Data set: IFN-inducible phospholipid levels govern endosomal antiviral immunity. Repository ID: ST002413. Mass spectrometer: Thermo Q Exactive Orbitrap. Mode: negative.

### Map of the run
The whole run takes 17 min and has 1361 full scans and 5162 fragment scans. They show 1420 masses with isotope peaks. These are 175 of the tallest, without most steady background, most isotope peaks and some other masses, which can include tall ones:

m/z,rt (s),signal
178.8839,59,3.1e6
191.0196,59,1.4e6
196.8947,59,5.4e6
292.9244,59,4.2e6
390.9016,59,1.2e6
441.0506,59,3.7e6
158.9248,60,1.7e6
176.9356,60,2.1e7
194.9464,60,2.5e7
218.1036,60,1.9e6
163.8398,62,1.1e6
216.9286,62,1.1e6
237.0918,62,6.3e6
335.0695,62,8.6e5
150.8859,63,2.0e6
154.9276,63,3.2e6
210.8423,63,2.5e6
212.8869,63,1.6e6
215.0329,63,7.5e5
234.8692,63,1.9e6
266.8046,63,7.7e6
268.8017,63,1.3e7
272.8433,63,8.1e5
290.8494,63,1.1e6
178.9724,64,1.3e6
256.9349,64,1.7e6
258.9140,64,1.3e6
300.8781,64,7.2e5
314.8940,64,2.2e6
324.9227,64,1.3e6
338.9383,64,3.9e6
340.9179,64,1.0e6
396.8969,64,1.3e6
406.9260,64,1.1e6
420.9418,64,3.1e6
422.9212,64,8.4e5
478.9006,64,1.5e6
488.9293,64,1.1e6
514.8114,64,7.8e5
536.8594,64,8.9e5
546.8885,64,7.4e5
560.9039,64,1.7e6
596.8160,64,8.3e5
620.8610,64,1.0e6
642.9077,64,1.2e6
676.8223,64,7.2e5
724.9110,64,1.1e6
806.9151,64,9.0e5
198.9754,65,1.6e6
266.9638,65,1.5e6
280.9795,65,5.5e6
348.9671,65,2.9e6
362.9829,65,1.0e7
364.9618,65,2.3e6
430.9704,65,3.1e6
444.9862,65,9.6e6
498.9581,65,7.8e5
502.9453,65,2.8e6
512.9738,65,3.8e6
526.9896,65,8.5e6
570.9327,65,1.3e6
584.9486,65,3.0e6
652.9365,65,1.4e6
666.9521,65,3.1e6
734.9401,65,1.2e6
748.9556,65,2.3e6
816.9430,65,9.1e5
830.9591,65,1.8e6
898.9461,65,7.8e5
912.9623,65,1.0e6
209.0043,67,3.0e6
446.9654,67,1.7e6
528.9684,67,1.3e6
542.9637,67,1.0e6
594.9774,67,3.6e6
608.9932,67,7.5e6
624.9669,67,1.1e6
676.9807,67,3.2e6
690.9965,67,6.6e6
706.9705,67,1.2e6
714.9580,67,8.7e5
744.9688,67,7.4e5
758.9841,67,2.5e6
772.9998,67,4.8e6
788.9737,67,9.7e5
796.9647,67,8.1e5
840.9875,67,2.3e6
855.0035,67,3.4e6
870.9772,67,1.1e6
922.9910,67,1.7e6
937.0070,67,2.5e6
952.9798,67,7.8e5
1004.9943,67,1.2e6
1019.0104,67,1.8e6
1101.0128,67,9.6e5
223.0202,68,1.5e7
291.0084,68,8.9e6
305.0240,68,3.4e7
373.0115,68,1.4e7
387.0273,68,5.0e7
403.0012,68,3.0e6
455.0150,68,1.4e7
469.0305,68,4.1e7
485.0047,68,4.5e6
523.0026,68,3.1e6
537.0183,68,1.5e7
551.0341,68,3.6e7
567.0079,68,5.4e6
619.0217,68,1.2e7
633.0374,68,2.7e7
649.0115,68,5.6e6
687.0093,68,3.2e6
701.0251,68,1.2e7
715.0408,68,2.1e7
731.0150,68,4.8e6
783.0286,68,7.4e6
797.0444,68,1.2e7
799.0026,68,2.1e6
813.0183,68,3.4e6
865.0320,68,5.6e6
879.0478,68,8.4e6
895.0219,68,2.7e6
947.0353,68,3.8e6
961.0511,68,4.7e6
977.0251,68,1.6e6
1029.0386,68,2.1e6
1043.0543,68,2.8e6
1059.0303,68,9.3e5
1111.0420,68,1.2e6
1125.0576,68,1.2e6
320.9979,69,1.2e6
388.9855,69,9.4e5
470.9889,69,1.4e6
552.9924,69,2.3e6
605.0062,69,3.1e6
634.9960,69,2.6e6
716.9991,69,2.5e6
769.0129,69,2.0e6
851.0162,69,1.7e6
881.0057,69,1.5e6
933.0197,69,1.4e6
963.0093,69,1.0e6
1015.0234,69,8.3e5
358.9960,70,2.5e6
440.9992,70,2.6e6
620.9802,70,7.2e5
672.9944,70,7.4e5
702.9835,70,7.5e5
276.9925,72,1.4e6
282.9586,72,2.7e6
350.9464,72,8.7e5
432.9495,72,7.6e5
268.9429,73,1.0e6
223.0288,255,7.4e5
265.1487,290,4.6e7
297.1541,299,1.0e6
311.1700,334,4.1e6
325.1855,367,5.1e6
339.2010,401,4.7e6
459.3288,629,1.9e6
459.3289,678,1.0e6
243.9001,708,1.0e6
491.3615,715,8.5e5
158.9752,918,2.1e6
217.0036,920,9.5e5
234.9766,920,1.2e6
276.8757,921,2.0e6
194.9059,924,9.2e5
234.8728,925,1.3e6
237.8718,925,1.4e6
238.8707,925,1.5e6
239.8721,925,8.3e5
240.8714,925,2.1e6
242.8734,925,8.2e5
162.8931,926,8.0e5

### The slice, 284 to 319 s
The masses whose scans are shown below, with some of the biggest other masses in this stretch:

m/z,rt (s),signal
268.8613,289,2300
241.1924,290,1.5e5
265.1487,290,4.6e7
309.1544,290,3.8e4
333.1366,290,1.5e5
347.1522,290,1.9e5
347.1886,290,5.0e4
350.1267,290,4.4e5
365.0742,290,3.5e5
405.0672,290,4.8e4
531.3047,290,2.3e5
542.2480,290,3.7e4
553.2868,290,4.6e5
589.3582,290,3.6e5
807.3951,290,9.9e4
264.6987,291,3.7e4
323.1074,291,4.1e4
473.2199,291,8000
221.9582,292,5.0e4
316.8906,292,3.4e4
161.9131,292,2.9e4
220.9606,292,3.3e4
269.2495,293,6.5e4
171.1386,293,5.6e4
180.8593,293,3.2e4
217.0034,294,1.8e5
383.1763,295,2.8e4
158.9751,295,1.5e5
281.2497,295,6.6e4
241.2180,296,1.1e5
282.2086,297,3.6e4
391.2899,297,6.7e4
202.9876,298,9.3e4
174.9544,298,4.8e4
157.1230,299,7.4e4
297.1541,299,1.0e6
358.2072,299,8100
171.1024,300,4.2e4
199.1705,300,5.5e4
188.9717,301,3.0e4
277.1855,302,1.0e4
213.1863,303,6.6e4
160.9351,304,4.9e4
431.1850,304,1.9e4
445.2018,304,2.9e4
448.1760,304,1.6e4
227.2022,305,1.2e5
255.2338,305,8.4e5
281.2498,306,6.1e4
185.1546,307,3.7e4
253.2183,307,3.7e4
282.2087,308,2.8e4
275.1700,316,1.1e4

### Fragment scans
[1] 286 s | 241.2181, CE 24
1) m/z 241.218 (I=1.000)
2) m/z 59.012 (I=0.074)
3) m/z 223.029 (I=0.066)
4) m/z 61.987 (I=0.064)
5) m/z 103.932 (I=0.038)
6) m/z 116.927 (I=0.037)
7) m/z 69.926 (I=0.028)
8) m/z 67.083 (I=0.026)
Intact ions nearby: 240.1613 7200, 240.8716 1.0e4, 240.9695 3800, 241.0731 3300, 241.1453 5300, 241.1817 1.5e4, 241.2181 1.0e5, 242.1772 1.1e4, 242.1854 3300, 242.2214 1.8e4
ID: Ion formula probably C15H29O2-. A better scan would help confirm this.

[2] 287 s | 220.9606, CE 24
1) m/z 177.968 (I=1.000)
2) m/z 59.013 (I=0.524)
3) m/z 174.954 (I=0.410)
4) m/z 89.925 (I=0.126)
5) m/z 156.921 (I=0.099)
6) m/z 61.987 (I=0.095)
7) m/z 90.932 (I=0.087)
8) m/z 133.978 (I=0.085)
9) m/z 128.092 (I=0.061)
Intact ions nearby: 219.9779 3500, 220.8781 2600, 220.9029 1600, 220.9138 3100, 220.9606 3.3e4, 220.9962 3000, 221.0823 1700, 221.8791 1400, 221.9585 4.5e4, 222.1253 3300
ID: Likely inorganic or metal-containing ion. (p = 0.80)

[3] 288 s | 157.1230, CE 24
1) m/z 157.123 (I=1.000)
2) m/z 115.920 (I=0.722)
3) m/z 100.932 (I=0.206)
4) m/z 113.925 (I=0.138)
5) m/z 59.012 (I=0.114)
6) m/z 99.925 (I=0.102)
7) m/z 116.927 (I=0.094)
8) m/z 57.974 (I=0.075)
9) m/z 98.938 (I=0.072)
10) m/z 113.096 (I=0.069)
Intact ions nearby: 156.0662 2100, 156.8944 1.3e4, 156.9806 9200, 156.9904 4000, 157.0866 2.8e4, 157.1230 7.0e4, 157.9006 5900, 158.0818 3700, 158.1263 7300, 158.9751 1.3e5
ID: Ion formula probably C9H17O2-.

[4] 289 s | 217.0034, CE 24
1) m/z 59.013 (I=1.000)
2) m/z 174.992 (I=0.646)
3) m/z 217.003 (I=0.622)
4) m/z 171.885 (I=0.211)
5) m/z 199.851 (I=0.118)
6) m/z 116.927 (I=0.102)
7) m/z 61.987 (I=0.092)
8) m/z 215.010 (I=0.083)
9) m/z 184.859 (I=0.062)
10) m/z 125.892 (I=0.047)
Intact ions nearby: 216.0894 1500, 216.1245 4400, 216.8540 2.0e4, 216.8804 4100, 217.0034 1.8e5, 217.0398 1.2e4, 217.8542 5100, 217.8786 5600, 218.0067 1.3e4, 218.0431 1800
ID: Mass differences fit C2H2O to 174.992. Candidate ion formulas, none certain: C4H11O6P2- 0.41.

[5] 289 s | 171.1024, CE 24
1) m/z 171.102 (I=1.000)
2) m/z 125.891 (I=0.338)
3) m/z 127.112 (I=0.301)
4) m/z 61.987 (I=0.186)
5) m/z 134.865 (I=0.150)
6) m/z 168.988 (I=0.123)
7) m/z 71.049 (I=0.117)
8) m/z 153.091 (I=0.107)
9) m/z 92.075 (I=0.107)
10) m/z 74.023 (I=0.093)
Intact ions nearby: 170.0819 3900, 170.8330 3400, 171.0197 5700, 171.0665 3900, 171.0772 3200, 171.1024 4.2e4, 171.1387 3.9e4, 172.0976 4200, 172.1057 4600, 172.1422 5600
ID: Ion formula probably C9H15O3-. A better scan would help confirm this. The spectrum may be mixed.

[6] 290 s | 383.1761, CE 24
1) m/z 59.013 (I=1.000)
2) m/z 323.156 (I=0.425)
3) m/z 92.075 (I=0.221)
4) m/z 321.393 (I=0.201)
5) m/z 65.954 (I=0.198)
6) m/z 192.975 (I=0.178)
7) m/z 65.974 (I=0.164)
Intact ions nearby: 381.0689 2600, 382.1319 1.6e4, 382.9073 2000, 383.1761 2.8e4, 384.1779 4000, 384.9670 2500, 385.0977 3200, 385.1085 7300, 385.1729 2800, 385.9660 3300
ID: Mass differences fit C2H4O2 to 323.156.

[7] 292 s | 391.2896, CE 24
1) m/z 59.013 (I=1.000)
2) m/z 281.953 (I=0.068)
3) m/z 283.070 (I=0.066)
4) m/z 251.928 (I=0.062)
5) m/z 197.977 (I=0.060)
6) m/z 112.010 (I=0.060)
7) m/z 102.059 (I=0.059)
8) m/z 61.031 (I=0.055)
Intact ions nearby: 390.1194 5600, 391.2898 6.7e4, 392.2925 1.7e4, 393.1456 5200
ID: Candidate ion formulas, none certain: C21H43O4S- 0.12.

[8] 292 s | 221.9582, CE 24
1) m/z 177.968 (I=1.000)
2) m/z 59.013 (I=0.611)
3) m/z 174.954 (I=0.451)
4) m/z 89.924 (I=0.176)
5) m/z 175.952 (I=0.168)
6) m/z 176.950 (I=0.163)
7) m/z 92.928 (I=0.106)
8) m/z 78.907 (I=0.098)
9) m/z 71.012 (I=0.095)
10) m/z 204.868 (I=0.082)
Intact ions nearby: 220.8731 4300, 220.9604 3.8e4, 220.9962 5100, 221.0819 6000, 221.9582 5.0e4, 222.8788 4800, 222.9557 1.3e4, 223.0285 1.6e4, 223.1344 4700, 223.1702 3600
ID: Likely inorganic or metal-containing ion. (p = 0.80)

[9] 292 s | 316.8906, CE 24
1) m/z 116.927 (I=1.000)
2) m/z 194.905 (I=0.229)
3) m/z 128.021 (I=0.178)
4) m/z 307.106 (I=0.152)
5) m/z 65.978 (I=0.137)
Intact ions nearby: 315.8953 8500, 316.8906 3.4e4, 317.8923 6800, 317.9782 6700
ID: Likely inorganic or metal-containing ion. (p = 0.65)

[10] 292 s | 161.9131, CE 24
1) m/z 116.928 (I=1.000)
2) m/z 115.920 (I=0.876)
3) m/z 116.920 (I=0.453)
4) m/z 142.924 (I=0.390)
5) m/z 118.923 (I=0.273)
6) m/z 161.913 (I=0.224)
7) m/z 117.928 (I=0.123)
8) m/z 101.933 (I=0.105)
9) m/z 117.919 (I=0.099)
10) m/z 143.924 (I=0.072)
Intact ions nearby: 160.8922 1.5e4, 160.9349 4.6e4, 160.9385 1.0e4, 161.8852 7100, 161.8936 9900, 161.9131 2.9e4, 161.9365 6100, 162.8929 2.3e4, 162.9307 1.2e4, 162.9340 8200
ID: Likely inorganic or metal-containing ion. (p = 0.80)

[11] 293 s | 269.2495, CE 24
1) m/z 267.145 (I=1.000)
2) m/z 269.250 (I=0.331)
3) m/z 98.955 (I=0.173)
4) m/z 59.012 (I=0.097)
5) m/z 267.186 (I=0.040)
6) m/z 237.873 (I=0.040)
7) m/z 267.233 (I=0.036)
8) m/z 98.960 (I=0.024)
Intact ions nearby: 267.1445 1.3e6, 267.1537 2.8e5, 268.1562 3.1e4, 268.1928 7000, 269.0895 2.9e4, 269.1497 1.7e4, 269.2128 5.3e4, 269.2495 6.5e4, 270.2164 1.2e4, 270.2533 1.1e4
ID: Composition C17H33O2-; not identified further. A better scan would help confirm this. Some main peaks are unassigned, so the spectrum may be mixed. The spectrum may be mixed.

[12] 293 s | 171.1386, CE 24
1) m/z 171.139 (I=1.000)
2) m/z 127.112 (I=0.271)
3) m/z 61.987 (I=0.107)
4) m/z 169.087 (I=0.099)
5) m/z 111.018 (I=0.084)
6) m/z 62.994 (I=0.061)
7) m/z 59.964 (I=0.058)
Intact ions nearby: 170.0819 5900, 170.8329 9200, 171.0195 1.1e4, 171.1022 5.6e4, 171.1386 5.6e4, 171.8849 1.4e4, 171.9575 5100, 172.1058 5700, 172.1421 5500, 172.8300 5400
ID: Ion formula probably C10H19O2-. A better scan would help confirm this. The spectrum may be mixed.

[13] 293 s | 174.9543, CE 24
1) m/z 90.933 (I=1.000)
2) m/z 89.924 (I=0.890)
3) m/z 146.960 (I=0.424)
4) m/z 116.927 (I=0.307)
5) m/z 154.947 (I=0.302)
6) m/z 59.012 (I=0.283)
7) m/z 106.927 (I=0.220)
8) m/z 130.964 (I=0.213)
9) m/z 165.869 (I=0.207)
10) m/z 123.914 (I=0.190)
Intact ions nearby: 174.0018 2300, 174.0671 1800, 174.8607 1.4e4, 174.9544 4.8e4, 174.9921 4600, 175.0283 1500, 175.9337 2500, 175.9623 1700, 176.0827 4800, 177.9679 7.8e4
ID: Likely inorganic or metal-containing ion. (p = 0.80)

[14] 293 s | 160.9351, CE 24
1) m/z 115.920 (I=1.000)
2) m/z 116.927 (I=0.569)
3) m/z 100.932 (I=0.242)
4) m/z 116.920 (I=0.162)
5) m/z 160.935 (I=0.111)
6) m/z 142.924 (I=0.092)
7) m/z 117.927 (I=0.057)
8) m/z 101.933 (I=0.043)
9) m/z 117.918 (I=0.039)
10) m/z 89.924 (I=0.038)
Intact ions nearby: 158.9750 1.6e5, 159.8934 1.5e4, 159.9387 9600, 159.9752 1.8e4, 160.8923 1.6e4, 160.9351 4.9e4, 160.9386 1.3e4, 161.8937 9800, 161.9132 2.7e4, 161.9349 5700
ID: Likely inorganic or metal-containing ion. (p = 0.80)

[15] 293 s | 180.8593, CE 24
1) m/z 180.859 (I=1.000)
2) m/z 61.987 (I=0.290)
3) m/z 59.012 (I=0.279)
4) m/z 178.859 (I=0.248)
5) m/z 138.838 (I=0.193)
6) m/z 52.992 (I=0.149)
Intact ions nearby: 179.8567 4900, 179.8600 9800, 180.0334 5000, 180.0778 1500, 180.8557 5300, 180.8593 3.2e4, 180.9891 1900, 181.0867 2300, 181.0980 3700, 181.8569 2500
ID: Likely inorganic or metal-containing ion. (p = 0.65)

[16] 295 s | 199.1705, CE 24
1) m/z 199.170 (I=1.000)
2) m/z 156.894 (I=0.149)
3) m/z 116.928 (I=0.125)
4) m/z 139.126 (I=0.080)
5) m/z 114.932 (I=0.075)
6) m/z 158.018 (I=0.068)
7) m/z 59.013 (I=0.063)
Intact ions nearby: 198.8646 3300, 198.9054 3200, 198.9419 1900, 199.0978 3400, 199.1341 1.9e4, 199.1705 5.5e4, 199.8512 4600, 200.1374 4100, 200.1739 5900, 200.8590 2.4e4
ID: Ion formula probably C12H23O2-. A better scan would help confirm this.

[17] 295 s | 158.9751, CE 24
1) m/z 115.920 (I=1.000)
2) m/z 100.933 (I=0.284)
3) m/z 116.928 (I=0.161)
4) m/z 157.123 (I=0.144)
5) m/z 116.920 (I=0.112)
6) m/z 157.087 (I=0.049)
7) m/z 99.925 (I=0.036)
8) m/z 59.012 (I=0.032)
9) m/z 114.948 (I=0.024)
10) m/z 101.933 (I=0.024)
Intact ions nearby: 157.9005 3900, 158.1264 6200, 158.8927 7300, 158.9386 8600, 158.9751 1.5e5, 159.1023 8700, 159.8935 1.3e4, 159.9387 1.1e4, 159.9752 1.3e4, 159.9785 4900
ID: Likely inorganic or metal-containing ion. (p = 0.80)

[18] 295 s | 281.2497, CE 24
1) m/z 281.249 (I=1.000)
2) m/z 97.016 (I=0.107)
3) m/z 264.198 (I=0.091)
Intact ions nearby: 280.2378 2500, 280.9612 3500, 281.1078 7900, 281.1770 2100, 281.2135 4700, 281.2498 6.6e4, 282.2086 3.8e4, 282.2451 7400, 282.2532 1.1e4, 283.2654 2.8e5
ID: Ion formula probably C18H33O2-. A better scan would help confirm this.

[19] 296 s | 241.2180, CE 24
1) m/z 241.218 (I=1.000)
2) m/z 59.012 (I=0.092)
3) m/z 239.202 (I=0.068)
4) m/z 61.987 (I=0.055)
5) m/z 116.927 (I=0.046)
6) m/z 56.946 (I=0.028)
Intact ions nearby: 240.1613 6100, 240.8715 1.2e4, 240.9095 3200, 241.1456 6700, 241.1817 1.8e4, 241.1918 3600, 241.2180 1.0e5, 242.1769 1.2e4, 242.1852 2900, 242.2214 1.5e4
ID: Ion formula probably C15H29O2-.

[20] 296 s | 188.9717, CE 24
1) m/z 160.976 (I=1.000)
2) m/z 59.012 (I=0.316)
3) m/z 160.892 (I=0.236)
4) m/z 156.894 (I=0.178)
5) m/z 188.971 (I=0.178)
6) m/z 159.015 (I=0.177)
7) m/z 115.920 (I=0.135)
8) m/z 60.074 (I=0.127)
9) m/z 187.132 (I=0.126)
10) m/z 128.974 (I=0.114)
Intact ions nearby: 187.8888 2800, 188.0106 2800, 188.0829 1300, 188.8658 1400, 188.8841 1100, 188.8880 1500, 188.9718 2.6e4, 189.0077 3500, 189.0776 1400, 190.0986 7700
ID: Mass differences fit CO to 160.976.

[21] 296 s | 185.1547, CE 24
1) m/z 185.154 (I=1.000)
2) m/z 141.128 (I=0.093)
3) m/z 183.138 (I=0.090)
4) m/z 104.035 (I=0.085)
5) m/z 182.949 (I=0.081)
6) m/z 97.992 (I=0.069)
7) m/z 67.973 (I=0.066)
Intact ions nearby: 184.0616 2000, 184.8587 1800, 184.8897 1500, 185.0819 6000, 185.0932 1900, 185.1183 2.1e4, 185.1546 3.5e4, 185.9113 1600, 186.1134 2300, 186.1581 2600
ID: Ion formula probably C11H21O2-. The spectrum may be mixed.

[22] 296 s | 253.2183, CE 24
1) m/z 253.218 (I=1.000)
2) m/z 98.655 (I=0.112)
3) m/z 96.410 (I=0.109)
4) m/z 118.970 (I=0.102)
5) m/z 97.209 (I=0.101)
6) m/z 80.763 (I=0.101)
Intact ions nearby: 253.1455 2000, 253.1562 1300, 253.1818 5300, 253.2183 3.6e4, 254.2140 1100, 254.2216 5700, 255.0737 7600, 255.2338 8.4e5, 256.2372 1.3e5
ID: Ion formula probably C16H29O2-. A better scan would help confirm this.

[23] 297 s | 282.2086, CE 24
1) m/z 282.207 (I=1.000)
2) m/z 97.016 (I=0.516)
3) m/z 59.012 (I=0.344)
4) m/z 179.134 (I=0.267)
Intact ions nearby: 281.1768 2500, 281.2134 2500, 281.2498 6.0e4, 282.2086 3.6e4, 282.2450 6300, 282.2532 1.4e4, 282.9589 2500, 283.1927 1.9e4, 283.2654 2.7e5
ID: Ion formula probably C16H28NO3-. A better scan would help confirm this.

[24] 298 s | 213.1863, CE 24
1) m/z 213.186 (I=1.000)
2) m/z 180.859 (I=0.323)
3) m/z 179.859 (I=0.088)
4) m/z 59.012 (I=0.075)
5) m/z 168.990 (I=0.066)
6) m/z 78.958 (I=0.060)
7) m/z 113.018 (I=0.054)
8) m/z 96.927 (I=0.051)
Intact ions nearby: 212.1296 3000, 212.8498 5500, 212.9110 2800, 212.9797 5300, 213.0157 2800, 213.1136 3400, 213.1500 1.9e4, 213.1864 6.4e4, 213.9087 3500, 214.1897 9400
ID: Likely inorganic or metal-containing ion. A better scan would help confirm this. (p = 0.78)

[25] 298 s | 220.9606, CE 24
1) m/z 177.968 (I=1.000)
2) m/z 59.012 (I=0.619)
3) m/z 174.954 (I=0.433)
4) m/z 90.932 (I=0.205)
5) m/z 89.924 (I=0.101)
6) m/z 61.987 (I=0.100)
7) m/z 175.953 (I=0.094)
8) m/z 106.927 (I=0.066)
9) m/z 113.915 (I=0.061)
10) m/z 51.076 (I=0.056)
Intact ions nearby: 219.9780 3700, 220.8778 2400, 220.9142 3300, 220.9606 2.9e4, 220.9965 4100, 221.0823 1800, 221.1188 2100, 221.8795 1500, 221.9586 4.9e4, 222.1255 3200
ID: Likely inorganic or metal-containing ion. (p = 0.80)

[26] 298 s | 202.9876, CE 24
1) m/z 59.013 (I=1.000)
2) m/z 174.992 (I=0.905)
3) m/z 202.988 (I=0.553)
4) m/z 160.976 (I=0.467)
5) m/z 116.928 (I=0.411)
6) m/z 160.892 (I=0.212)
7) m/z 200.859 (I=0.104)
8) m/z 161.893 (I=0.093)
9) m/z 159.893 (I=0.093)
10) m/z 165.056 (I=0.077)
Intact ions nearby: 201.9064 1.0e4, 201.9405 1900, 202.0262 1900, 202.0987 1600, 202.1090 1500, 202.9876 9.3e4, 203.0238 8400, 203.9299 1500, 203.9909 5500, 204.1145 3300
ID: Mass differences fit CO to 174.992, C2H2O to 160.976.

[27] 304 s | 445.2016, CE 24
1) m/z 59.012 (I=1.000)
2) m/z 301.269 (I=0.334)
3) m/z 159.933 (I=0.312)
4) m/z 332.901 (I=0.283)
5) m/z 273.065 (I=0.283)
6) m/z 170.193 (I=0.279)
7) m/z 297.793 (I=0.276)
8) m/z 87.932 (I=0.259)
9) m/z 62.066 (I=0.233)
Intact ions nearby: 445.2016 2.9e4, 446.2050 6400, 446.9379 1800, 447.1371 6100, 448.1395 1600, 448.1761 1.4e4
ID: Unknown.

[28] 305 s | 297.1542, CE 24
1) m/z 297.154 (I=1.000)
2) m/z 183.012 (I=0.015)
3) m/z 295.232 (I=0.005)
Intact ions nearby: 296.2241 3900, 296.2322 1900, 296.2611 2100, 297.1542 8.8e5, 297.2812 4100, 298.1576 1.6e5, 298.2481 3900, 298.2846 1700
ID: Likely formula C16H26O3S ([M-H]-, ion C16H25O3S-). (p = 0.93). Likely class: Benzene and substituted derivatives. A better scan would help confirm this.
Ranked candidates for C16H26O3S [M-H]-:
4-decan-2-ylbenzenesulfonic acid, CCCCCCCCC(C)c1ccc(S(=O)(=O)O)cc1, p=0.16
4-decan-3-ylbenzenesulfonic acid, CCCCCCCC(CC)c1ccc(S(=O)(=O)O)cc1, p=0.06
C10-LAS, CCCCCCC(CCC)c1ccc(S(=O)(=O)O)cc1, p=0.04
4-decan-5-ylbenzenesulfonic acid, CCCCCC(CCCC)c1ccc(S(=O)(=O)O)cc1, p=0.03
none of these, p=0.71
Peak formulas, by exact mass:
183.012 C8H7O3S-
297.154 precursor

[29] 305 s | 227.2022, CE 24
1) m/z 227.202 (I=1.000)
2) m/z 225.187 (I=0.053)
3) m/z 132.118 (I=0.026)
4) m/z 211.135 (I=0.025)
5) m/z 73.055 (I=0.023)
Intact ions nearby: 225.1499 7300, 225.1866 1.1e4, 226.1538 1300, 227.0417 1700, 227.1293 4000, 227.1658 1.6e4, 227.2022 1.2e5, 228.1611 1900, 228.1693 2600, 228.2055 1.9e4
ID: Ion formula probably C14H27O2-.

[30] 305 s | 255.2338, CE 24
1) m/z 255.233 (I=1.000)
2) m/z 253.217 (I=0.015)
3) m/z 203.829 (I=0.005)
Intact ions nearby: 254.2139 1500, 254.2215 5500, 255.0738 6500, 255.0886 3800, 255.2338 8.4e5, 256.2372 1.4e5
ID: Composition C16H31O2-; not identified further. A better scan would help confirm this.

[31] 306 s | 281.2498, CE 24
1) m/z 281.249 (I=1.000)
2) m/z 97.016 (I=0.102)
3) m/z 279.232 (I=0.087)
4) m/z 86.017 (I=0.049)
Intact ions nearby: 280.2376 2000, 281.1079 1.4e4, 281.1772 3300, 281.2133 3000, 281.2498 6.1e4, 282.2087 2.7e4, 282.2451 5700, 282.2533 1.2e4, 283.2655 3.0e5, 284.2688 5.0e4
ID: Ion formula probably C18H33O2-. A better scan would help confirm this.

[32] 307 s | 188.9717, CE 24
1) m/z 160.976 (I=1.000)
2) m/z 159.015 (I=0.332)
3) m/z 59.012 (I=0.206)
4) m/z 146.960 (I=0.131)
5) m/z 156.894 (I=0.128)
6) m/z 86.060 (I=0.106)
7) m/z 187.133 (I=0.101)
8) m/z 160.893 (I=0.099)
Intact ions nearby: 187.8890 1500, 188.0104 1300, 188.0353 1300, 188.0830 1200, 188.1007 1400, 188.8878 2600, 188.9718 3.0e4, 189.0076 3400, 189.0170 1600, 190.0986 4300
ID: Mass differences fit CO to 160.976, C2H2O to 146.960.

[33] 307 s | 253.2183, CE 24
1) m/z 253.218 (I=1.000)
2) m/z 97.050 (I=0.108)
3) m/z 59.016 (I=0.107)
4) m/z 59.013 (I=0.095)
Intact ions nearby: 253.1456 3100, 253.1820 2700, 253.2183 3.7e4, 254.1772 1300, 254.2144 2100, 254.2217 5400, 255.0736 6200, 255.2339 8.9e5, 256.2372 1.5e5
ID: Ion formula probably C16H29O2-.

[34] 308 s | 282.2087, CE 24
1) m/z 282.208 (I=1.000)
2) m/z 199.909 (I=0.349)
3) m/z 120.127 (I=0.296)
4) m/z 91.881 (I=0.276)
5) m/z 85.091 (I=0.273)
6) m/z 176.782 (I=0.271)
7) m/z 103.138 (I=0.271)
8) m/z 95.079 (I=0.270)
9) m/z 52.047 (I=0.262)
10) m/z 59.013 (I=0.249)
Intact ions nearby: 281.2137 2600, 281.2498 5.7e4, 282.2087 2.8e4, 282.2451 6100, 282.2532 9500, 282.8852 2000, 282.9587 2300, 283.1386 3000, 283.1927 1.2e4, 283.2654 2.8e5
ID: Composition C16H28NO3-; not identified further. A better scan would help confirm this.

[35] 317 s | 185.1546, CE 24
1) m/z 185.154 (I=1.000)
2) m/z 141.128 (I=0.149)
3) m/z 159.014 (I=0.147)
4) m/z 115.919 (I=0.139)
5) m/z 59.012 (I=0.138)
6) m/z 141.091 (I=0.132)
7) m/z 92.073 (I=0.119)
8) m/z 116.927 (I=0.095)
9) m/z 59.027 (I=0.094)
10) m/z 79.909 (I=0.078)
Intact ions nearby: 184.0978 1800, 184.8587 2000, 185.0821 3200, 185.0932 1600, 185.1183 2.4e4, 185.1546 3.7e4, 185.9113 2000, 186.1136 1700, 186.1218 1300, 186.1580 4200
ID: Ion formula probably C11H21O2-. A better scan would help confirm this.

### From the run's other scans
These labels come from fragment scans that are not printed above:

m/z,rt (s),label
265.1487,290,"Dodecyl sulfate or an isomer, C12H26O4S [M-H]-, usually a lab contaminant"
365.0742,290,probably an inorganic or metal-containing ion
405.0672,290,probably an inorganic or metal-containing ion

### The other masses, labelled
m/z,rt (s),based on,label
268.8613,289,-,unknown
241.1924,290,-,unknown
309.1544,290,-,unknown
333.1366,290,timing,"probably [M-H+HCOONa]- of the molecule that gives 265.1487 (Dodecyl sulfate or an isomer), usually a lab contaminant"
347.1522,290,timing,"probably [M-H+CH3COONa]- of the molecule that gives 265.1487 (Dodecyl sulfate or an isomer), usually a lab contaminant"
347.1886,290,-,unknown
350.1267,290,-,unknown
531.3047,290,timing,"probably [2M-H]- of the molecule that gives 265.1487 (Dodecyl sulfate or an isomer), usually a lab contaminant"
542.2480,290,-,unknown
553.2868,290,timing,"probably [2M+Na-2H]- of the molecule that gives 265.1487 (Dodecyl sulfate or an isomer), usually a lab contaminant"
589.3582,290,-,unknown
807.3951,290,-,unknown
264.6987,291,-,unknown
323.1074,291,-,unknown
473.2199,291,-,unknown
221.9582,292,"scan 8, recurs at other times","probably an inorganic or metal-containing ion (perhaps background, or a peak's tail)"
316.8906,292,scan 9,probably an inorganic or metal-containing ion
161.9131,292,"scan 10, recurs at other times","probably an inorganic or metal-containing ion (perhaps background, or a peak's tail)"
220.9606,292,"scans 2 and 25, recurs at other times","probably an inorganic or metal-containing ion (perhaps background, or a peak's tail)"
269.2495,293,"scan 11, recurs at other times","probably C17H33O2- (the spectrum may be mixed) (perhaps background, or a peak's tail)"
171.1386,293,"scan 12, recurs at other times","tentatively C10H19O2- (the spectrum may be mixed) (perhaps background, or a peak's tail)"
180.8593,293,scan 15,probably an inorganic or metal-containing ion
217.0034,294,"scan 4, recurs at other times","unknown (perhaps background, or a peak's tail)"
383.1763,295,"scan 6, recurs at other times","unknown (perhaps background, or a peak's tail)"
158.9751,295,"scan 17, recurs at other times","probably an inorganic or metal-containing ion (perhaps background, or a peak's tail)"
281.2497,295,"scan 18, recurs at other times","tentatively C18H33O2- (perhaps background, or a peak's tail)"
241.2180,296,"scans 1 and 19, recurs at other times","tentatively C15H29O2- (perhaps background, or a peak's tail)"
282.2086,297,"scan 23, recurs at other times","tentatively C16H28NO3- (perhaps background, or a peak's tail)"
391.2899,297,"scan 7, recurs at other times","unknown (perhaps background, or a peak's tail)"
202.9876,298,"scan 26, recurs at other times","unknown (perhaps background, or a peak's tail)"
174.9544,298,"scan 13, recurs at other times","probably an inorganic or metal-containing ion (perhaps background, or a peak's tail)"
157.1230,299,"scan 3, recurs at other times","tentatively C9H17O2- (perhaps background, or a peak's tail)"
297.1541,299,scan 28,probably C16H26O3S [M-H]-
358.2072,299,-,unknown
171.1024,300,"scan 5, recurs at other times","tentatively C9H15O3- (the spectrum may be mixed) (perhaps background, or a peak's tail)"
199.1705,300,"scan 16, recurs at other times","tentatively C12H23O2- (perhaps background, or a peak's tail)"
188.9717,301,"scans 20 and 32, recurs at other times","unknown (perhaps background, or a peak's tail)"
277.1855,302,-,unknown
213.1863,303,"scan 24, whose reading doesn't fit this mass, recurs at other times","unknown (perhaps background, or a peak's tail)"
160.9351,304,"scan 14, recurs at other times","probably an inorganic or metal-containing ion (perhaps background, or a peak's tail)"
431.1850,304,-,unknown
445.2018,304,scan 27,unknown
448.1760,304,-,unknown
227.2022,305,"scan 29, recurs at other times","tentatively C14H27O2- (perhaps background, or a peak's tail)"
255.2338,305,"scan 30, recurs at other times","probably C16H31O2- (perhaps background, or a peak's tail)"
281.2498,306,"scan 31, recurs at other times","tentatively C18H33O2- (perhaps background, or a peak's tail)"
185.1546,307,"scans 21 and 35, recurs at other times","tentatively C11H21O2- (the spectrum may be mixed) (perhaps background, or a peak's tail)"
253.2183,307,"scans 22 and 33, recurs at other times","tentatively C16H29O2- (perhaps background, or a peak's tail)"
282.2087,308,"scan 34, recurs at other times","probably C16H28NO3- (perhaps background, or a peak's tail)"
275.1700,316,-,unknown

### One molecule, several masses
- At 290 s, 5 masses probably come from one molecule, Dodecyl sulfate or an isomer (C12H26O4S), usually a lab contaminant: 265.1487 [M-H]-, 333.1366 [M-H+HCOONa]-, 347.1522 [M-H+CH3COONa]-, 531.3047 [2M-H]- and 553.2868 [2M+Na-2H]-.